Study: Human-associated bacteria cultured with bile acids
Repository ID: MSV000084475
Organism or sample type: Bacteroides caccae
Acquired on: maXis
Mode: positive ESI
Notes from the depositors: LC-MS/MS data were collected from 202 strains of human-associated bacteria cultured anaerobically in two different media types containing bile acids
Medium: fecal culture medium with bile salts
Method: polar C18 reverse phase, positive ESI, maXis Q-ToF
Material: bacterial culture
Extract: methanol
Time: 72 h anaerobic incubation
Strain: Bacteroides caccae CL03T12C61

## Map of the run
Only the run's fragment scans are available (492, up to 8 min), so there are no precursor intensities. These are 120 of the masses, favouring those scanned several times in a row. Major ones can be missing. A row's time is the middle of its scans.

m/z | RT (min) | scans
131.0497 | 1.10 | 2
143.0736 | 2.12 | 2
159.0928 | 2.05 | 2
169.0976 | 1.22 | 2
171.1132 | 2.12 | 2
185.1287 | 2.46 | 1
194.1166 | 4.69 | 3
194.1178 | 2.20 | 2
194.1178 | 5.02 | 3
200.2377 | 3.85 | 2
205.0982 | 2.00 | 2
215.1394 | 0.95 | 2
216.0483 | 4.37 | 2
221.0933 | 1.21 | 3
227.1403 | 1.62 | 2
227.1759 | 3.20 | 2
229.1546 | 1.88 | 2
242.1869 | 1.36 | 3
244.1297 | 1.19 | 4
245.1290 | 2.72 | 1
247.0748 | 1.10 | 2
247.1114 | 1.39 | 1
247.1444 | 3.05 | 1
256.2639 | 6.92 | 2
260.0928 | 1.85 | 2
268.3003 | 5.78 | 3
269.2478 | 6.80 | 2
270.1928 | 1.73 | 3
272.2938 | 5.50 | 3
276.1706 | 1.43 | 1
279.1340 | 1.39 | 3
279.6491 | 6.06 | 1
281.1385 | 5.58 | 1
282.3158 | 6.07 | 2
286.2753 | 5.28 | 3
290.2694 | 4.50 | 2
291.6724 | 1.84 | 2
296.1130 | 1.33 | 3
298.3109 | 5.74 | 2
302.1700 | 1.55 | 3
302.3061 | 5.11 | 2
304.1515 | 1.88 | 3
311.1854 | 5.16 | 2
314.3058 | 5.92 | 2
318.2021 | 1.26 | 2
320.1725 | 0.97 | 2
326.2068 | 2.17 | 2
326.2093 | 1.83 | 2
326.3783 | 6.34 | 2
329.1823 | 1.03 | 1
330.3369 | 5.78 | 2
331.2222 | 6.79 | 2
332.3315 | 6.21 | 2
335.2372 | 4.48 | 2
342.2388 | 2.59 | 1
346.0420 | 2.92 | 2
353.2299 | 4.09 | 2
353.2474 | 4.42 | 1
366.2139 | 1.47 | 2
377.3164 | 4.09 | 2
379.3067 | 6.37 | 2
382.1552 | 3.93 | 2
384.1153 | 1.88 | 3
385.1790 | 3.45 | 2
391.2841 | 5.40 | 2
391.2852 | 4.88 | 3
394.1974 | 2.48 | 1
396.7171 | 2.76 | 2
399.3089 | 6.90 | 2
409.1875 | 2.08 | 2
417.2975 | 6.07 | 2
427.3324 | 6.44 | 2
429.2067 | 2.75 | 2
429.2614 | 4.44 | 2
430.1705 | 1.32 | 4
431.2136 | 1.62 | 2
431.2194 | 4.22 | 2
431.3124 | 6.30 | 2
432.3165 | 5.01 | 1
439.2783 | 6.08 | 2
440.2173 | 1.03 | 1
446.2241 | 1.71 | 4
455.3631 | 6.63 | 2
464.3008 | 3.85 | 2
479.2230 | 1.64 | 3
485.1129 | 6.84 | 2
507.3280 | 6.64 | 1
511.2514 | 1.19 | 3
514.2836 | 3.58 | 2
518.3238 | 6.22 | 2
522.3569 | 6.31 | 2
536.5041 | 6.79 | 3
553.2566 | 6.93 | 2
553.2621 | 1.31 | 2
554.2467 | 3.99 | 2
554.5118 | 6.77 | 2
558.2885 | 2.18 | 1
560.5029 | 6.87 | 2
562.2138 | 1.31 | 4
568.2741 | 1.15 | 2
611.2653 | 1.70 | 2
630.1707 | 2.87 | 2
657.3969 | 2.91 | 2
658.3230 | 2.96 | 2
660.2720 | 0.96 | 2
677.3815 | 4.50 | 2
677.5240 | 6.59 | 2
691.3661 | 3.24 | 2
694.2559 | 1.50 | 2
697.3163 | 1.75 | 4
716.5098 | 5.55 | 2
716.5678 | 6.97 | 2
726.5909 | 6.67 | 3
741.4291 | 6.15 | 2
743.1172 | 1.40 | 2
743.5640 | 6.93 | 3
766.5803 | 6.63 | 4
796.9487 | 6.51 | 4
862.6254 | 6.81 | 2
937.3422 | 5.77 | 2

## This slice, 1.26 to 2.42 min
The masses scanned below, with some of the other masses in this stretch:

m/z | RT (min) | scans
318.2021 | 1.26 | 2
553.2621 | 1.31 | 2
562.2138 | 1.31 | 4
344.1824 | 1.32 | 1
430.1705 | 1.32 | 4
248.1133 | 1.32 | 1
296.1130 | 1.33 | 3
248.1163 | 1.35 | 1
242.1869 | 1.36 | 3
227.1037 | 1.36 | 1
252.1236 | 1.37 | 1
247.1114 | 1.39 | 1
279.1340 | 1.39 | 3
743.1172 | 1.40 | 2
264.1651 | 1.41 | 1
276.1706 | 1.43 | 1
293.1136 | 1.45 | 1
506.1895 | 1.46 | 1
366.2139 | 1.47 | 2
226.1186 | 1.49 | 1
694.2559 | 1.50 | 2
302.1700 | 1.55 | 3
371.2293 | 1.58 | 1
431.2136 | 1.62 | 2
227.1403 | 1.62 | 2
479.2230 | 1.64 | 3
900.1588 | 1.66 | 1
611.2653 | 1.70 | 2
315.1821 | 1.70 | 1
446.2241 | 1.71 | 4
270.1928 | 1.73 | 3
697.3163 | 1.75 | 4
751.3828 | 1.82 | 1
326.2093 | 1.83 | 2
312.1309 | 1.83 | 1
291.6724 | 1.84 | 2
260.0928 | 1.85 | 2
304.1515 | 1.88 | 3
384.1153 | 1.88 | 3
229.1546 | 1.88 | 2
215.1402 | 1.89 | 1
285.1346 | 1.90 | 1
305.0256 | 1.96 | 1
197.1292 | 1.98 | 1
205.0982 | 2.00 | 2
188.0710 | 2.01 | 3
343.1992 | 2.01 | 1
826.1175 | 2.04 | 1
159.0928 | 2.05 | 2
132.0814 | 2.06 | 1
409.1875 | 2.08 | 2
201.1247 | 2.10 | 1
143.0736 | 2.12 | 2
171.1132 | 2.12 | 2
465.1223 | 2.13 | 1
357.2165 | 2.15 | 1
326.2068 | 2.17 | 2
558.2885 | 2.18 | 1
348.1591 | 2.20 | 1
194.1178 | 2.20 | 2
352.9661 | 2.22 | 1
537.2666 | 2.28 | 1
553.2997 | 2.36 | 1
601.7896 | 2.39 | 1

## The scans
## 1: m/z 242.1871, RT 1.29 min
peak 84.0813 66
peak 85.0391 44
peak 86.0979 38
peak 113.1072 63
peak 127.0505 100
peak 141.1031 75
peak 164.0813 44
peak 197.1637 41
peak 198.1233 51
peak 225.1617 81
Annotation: Best ion formula, uncertain: C12H24N3O2+. A better scan would help confirm this.

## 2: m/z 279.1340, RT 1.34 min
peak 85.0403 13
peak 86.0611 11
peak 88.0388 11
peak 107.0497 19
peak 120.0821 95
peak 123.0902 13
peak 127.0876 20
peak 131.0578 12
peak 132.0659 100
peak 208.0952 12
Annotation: Likely NC(Cc1ccccc1)C(=O)N1CC(O)CC1C(=O)O or a close isomer (C14H18N2O4, [M+H]+). Confidence 0.70.
Peaks:
  132.0659 C5H10NO3+
  127.0876 C6H11N2O+
  107.0497 C7H7O+
  88.0388 C3H6NO2+
  86.0611 C4H8NO+
  85.0403 C3H5N2O+

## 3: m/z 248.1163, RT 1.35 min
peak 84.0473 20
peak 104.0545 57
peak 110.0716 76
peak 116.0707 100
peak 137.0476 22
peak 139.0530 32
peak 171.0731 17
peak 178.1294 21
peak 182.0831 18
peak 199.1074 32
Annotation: Fragments with one fitting formula: 116.0707 C5H10NO2+.

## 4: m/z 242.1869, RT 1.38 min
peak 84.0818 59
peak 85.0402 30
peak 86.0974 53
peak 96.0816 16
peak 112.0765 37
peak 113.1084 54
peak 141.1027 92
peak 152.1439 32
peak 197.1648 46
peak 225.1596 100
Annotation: Ion C12H24N3O2+, likely [M+H]+ of C12H23N3O2; structure open. Confidence 0.84.
Candidates for C12H23N3O2 [M+H]+, with the chance of each:
  0.27 3-(4-aminobutyl)-6-(2-methylpropyl)piperazine-2,5-dione, CC(C)CC1NC(=O)C(CCCCN)NC1=O
  0.08 3-(4-aminobutyl)-6-[(2S)-butan-2-yl]piperazine-2,5-dione, CCC(C)C1NC(=O)C(CCCCN)NC1=O (in silico)
  0.65 not listed
Peaks:
  225.1596 C12H21N2O2+ loss of NH3
  197.1648 C11H21N2O+ loss of CH3NO
  152.1439 C10H18N+ loss of C2H6N2O2
  141.1027 C7H13N2O+
  113.1084 C6H13N2+
  112.0765 C6H10NO+
  96.0816 C6H10N+
  86.0974 C5H12N+
  85.0402 C3H5N2O+
  84.0818 C5H10N+

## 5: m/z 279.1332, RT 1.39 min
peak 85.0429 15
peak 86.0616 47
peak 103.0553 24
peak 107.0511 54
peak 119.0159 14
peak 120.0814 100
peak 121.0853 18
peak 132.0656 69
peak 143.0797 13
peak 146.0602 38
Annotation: Ion C14H19N2O4+, likely [M+H]+ of C14H18N2O4; structure open. Confidence 0.84. Class: Carboxylic acids and derivatives. A better scan would help confirm this.
Peaks:
  146.0602 C9H8NO+
  132.0656 C5H10NO3+
  120.0814 C8H10N+
  103.0553 C8H7+

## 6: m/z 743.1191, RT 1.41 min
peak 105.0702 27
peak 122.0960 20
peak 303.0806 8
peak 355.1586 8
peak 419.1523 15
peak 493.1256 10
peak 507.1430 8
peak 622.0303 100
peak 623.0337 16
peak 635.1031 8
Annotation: Fragments with one fitting formula: 122.0960 C8H12N+, 105.0702 C8H9+.

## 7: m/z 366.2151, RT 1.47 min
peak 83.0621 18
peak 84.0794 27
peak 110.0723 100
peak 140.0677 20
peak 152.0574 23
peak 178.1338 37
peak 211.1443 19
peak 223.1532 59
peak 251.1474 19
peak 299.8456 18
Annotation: Ion C17H28N5O4+, likely [M+H]+ of C17H27N5O4; structure open. A better scan would help confirm this. Confidence 0.77.
Candidates for C17H27N5O4 [M+H]+, with the chance of each:
  0.12 CCC(C)C(NC(=O)C(N)Cc1cnc[nH]1)C(=O)N1CCCC1C(=O)O
  0.12 CC(C)CC(NC(=O)C(N)Cc1cnc[nH]1)C(=O)N1CCCC1C(=O)O
  0.76 not listed
Peaks:
  211.1443 C11H19N2O2+
  178.1338 C10H16N3+
  152.0574 C5H6N5O+
  110.0723 C5H8N3+

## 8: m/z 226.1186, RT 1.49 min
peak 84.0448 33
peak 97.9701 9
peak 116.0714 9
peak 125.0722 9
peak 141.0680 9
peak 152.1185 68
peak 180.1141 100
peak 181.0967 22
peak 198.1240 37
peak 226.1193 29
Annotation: Ion C10H16N3O3+, likely [M+H]+ of C10H15N3O3; structure open. Confidence 0.82. Class: Carboxylic acids and derivatives.
Peaks:
  226.1193 precursor
  198.1240 C9H16N3O2+ loss of CO
  181.0967 C9H13N2O2+ loss of CH3NO
  180.1141 C9H14N3O+ loss of CH2O2
  152.1185 C8H14N3+ loss of C2H2O3
  116.0714 C5H10NO2+
  84.0448 C4H6NO+

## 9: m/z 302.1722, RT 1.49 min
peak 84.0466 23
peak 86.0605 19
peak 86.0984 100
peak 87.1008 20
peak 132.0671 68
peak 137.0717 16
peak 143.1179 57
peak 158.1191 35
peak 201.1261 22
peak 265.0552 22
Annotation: Best ion formula, uncertain: C13H24N3O5+. A better scan would help confirm this. Much of the strong signal is not assigned to this ion.

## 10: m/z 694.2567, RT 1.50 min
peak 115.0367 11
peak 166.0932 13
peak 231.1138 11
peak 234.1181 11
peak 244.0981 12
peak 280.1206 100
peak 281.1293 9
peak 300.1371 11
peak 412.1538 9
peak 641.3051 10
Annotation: Best ion formula, uncertain: C29H44NO18+. A better scan would help confirm this.

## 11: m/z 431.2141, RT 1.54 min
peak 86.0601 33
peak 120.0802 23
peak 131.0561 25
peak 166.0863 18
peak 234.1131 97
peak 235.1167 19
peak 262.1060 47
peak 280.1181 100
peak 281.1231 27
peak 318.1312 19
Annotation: Fragments with one fitting formula: 120.0802 C8H10N+, 86.0601 C4H8NO+.

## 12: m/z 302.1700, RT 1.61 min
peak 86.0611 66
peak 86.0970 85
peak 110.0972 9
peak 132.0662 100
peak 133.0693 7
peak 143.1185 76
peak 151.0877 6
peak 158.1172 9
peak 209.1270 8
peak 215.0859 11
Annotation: Ion C13H24N3O5+, likely [M+H]+ of C13H23N3O5; structure open. Confidence 0.94. Class: Carboxylic acids and derivatives.
Candidates for C13H23N3O5 [M+H]+, with the chance of each:
  0.27 CC(C)CC(NC(=O)CN)C(=O)N1CC(O)CC1C(=O)O
  0.06 CCC(C)C(NC(=O)CN)C(=O)N1CC(O)CC1C(=O)O (in silico)
  0.67 not listed
Peaks:
  158.1172 C8H16NO2+
  151.0877 C8H11N2O+
  143.1185 C7H15N2O+
  132.0662 C5H10NO3+
  110.0972 C7H12N+
  86.0970 C5H12N+
  86.0611 C4H8NO+

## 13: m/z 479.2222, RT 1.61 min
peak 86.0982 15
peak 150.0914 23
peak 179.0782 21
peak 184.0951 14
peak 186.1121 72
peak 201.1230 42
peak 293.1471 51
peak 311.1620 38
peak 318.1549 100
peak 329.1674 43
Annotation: No annotation.

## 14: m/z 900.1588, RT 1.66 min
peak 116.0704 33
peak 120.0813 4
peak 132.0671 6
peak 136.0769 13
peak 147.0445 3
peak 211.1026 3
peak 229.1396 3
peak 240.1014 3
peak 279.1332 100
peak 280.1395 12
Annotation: Fragments with one fitting formula: 136.0769 C8H10NO+, 116.0704 C5H10NO2+.

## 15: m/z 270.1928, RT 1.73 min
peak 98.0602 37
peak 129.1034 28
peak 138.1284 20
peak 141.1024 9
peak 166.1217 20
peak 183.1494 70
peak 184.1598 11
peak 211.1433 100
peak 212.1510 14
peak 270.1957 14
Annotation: Ion C12H24N5O2+, likely [M+H]+ of C12H23N5O2; structure open. Confidence 0.93. Class: Carboxylic acids and derivatives.
Candidates for C12H23N5O2 [M+H]+, with the chance of each:
  0.49 cyclo(L-Leu-Arg), CC(C)CC1NC(=O)C(CCCNC(=N)N)NC1=O
  0.08 CCC(C)C1NC(=O)C(CCCNC(=N)N)NC1=O (in silico)
  0.43 not listed
Peaks:
  270.1957 precursor
  212.1510 C9H18N5O+ loss of C3H6O
  211.1433 C9H17N5O+•
  183.1494 C10H19N2O+ loss of C2H5N3O
  166.1217 C8H14N4+•
  141.1024 C7H13N2O+
  138.1284 C9H16N+
  129.1034 C6H13N2O+
  98.0602 C5H8NO+

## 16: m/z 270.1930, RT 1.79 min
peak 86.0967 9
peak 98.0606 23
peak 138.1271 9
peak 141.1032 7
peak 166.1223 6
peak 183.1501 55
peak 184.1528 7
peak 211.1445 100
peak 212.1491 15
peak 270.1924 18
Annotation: Ion C12H24N5O2+, likely [M+H]+ of C12H23N5O2; structure open. Confidence 0.95. Class: Carboxylic acids and derivatives.
Candidates for C12H23N5O2 [M+H]+, with the chance of each:
  0.44 cyclo(L-Leu-Arg), CC(C)CC1NC(=O)C(CCCNC(=N)N)NC1=O
  0.07 CCC(C)C1NC(=O)C(CCCNC(=N)N)NC1=O (in silico)
  0.49 not listed
Peaks:
  270.1924 precursor
  211.1445 C11H19N2O2+ loss of CH5N3
  183.1501 C10H19N2O+ loss of C2H5N3O
  166.1223 C10H16NO+
  141.1032 C7H13N2O+
  138.1271 C9H16N+
  98.0606 C5H8NO+
  86.0967 C5H12N+

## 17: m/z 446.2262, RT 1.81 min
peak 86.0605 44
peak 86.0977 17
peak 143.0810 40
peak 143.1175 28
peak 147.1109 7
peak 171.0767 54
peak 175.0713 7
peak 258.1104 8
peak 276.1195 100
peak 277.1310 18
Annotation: Ion C18H32N5O8+, likely [M+H]+ of C18H31N5O8; structure open. Confidence 0.92.
Candidates for C18H31N5O8 [M+H]+, with the chance of each:
  0.07 CC(C)CC(NC(=O)CN)C(=O)N1CC(O)CC1C(=O)NCC(=O)NC(CO)C(=O)O (in silico)
  0.04 CCC(C)C(NC(=O)CN)C(=O)N1CC(O)CC1C(=O)NCC(=O)NC(CO)C(=O)O (in silico)
  0.89 not listed
Peaks:
  277.1310 C15H19NO4+•
  276.1195 C10H18N3O6+
  175.0713 C6H11N2O4+
  171.0767 C7H11N2O3+
  143.1175 C7H15N2O+
  143.0810 C6H11N2O2+
  86.0605 C4H8NO+

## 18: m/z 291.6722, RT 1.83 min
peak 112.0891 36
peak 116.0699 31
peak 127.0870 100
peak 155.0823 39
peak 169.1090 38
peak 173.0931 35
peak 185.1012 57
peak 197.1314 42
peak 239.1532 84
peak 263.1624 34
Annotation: No annotation.

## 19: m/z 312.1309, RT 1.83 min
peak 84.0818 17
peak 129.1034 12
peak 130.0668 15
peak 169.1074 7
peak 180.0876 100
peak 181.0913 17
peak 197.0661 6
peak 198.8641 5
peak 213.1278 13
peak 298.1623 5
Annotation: Ion C12H18N5O5+, likely [M+H]+ of C12H17N5O5; structure open. Confidence 0.84. Class: Purine nucleosides.
Candidates for C12H17N5O5 [M+H]+, with the chance of each:
  0.36 N2,N2-Dimethylguanosine, CN(C)c1nc2c(ncn2C2OC(CO)C(O)C2O)c(=O)[nH]1
  0.64 not listed
Peaks:
  129.1034 C6H13N2O+
  84.0818 C5H10N+

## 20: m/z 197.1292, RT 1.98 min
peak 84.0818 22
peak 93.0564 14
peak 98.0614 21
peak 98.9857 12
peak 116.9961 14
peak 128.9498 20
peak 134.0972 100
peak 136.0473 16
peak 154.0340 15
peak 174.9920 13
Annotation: Best ion formula, uncertain: C10H17N2O2+.

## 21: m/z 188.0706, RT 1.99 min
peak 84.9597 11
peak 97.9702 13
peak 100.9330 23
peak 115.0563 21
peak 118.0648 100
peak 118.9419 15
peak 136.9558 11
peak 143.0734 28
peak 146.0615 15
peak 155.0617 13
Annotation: Composition C11H10NO2+; not identified further. Confidence 0.98.
Peaks:
  143.0734 C10H9N+•
  118.0648 C8H8N+ loss of C3H2O2

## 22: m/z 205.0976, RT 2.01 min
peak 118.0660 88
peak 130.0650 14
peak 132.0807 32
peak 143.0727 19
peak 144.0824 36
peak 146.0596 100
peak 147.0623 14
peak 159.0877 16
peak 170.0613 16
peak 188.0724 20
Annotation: [M+H]+ of Tryptophan (C11H12N2O2); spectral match. NC(Cc1c[nH]c2ccccc12)C(=O)O. Compound class: Organoheterocyclic compounds / Indoles and derivatives.
Peaks:
  170.0613 C11H8NO+ loss of H2O + NH3
  146.0596 C9H8NO+ loss of C2H5NO
  143.0727 C10H9N+•
  132.0807 C9H10N+ (*Cc1c[nH]c2ccccc12)
  130.0650 C9H8N+ indolylmethyl (quinolinium)
  118.0660 C8H8N+ (*c1c[nH]c2ccccc12)

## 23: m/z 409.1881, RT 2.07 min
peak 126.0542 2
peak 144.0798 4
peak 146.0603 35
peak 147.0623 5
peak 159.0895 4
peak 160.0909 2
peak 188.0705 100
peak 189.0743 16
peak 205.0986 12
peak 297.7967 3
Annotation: Elutes with scan 22, and together they fit one molecule, C11H12N2O2, as [M+H]+ there and [2M+H]+ here. The ion is then C22H25N4O4+.
Peaks:
  205.0986 C11H13N2O2+
  188.0705 C11H10NO2+
  146.0603 C9H8NO+

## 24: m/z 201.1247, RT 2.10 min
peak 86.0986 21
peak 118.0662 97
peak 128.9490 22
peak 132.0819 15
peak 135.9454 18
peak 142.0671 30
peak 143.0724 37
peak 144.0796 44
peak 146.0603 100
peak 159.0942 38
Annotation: Best ion formula, uncertain: C9H17N2O3+. A better scan would help confirm this. Much of the strong signal is not assigned to this ion.

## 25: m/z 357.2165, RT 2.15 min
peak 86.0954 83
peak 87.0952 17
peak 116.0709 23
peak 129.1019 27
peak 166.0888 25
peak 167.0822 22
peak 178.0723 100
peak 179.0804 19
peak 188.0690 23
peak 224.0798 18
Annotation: Fragments with one fitting formula: 116.0709 C5H10NO2+.

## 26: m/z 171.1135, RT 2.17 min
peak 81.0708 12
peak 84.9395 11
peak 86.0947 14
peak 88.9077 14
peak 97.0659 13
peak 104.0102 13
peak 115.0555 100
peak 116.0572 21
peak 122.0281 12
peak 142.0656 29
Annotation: Composition C8H15N2O2+; not identified further. A better scan would help confirm this. Much of the strong signal is not assigned to this ion.

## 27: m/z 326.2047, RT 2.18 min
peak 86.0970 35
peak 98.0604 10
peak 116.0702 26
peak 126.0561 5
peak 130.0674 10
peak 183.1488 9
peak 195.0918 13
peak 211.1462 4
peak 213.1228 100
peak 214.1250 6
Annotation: Composition C11H28N5O6+; not identified further. May be an in-source fragment. Confidence 0.92.
Peaks:
  183.1488 C10H19N2O+
  126.0561 C6H8NO2+
  116.0702 C5H10NO2+
  98.0604 C5H8NO+
  86.0970 C5H12N+

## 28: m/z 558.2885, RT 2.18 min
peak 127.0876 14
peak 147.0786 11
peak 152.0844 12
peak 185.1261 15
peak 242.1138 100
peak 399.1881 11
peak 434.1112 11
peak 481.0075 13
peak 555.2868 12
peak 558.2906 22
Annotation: Ion C23H40N7O9+, likely [M+H]+ of C23H39N7O9; structure open. Confidence 0.91. Class: Carboxylic acids and derivatives. A better scan would help confirm this.
Peaks:
  558.2906 precursor
  399.1881 C17H27N4O7+
  242.1138 C10H16N3O4+
  152.0844 C9H12O2+•
  147.0786 C8H9N3+•
  127.0876 C6H11N2O+

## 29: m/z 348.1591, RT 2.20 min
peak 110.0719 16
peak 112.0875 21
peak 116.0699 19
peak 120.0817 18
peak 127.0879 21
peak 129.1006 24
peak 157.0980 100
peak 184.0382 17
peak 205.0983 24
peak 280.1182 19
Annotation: Best ion formula, uncertain: C14H26N3O5S+. Confidence 0.55.
Peaks:
  205.0983 C11H13N2O2+
  184.0382 C3H10N3O4S+
  157.0980 C7H13N2O2+
  120.0817 C8H10N+
  116.0699 C5H10NO2+
  112.0875 C5H10N3+
  110.0719 C5H8N3+

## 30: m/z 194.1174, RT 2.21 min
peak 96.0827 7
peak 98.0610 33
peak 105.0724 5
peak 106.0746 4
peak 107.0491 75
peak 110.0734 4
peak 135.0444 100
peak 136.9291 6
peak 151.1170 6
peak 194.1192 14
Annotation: Ion C11H16NO2+, likely [M+H]+ of C11H15NO2; structure open. Confidence 0.71.
Peaks:
  194.1192 precursor
  135.0444 C8H7O2+ loss of C3H9N
  107.0491 C7H7O+ loss of C4H9NO
  98.0610 C5H8NO+ loss of C6H8O

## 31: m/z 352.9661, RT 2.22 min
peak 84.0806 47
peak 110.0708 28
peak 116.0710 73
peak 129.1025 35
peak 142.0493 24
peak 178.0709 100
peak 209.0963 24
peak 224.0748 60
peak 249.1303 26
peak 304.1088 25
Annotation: Fragments with one fitting formula: 142.0493 C6H8NO3+, 116.0710 C5H10NO2+, 110.0708 C5H8N3+, 84.0806 C5H10N+.

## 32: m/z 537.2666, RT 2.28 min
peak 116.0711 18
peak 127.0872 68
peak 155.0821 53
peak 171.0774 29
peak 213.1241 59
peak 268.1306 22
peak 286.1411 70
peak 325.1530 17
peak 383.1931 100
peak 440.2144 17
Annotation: Ion C24H37N6O8+, likely [M+H]+ of C24H36N6O8; structure open. Confidence 0.95.
Peaks:
  440.2144 C19H30N5O7+ loss of C5H7NO
  383.1931 C17H27N4O6+
  286.1411 C12H20N3O5+
  268.1306 C12H18N3O4+
  213.1241 C10H17N2O3+
  171.0774 C7H11N2O3+
  155.0821 C7H11N2O2+
  127.0872 C6H11N2O+
  116.0711 C5H10NO2+

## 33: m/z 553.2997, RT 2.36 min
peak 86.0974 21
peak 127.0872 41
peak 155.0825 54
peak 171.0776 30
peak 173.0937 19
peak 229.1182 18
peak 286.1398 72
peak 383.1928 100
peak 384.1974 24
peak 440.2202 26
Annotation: Ion C25H41N6O8+, likely [M+H]+ of C25H40N6O8; structure open. Confidence 0.91. Class: Polypeptides.
Peaks:
  440.2202 C24H30N3O5+
  383.1928 C17H27N4O6+
  286.1398 C12H20N3O5+
  229.1182 C10H17N2O4+
  171.0776 C7H11N2O3+
  155.0825 C7H11N2O2+
  127.0872 C6H11N2O+
  86.0974 C5H12N+

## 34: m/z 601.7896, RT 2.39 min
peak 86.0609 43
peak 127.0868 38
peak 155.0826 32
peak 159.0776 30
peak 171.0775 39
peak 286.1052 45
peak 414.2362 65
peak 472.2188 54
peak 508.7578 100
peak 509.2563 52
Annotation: Fragments with one fitting formula: 86.0609 C4H8NO+.

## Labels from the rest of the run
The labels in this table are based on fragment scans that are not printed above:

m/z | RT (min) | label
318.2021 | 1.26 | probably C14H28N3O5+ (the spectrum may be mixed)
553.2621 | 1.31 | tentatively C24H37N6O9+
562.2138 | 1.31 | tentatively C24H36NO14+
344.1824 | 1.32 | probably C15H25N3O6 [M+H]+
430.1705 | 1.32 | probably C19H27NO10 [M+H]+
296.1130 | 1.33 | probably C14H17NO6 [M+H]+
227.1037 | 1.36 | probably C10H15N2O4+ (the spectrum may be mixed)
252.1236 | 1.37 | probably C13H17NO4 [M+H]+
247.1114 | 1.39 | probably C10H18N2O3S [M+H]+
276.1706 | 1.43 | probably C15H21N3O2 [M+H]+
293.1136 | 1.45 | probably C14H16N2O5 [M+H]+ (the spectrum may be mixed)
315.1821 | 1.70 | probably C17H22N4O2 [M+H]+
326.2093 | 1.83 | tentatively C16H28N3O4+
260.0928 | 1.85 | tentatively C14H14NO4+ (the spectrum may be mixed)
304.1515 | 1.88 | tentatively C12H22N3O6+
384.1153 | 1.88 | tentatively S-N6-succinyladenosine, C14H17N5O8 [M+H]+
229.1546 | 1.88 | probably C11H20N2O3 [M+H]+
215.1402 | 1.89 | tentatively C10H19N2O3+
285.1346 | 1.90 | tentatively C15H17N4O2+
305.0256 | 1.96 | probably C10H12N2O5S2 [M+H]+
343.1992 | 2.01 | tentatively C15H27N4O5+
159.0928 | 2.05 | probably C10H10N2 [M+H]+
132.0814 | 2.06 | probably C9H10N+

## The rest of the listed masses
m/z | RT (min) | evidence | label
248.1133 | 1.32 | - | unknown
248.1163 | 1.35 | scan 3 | unknown
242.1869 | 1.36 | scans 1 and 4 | probably C12H23N3O2 [M+H]+
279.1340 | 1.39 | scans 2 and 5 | likely NC(Cc1ccccc1)C(=O)N1CC(O)CC1C(=O)O or an isomer, C14H18N2O4 [M+H]+
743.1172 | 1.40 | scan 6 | unknown
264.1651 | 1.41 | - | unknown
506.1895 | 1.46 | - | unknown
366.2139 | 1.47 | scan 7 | probably C17H27N5O4 [M+H]+
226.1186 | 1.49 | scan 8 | probably C10H15N3O3 [M+H]+
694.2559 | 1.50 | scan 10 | tentatively C29H44NO18+
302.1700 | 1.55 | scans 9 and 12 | probably C13H23N3O5 [M+H]+
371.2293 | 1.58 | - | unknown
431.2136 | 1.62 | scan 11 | unknown
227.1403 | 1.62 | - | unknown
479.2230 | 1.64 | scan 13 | unknown
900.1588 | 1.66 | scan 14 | unknown
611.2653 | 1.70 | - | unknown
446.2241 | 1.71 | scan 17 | probably C18H31N5O8 [M+H]+
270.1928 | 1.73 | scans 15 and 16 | probably C12H23N5O2 [M+H]+
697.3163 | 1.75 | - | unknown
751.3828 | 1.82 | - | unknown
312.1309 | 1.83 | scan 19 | probably C12H17N5O5 [M+H]+
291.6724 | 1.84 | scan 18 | unknown
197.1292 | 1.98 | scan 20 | tentatively C10H17N2O2+
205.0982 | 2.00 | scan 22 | putatively Tryptophan, C11H12N2O2 [M+H]+
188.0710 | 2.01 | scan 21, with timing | probably [M+H-NH3]+ of the molecule that gives 205.0982 (putatively Tryptophan)
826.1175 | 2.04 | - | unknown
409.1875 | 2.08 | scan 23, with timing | probably [2M+H]+ of the molecule that gives 205.0982 (putatively Tryptophan)
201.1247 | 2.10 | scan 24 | tentatively C9H17N2O3+ (the spectrum may be mixed)
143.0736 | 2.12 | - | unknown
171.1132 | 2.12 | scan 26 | probably C8H15N2O2+ (the spectrum may be mixed)
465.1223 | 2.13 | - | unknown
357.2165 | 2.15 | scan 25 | unknown
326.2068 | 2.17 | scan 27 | probably C11H28N5O6+
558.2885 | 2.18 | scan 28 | probably C23H39N7O9 [M+H]+
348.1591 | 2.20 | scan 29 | tentatively C14H26N3O5S+
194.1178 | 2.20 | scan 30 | probably C11H15NO2 [M+H]+
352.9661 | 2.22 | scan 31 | unknown
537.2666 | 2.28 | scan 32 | probably C24H36N6O8 [M+H]+
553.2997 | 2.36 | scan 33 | probably C25H40N6O8 [M+H]+
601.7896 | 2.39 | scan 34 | unknown

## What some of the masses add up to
- At 2.00 min, 3 masses probably come from one molecule, putatively Tryptophan (C11H12N2O2): 205.0982 [M+H]+, 409.1875 [2M+H]+ and 188.0710 [M+H-NH3]+.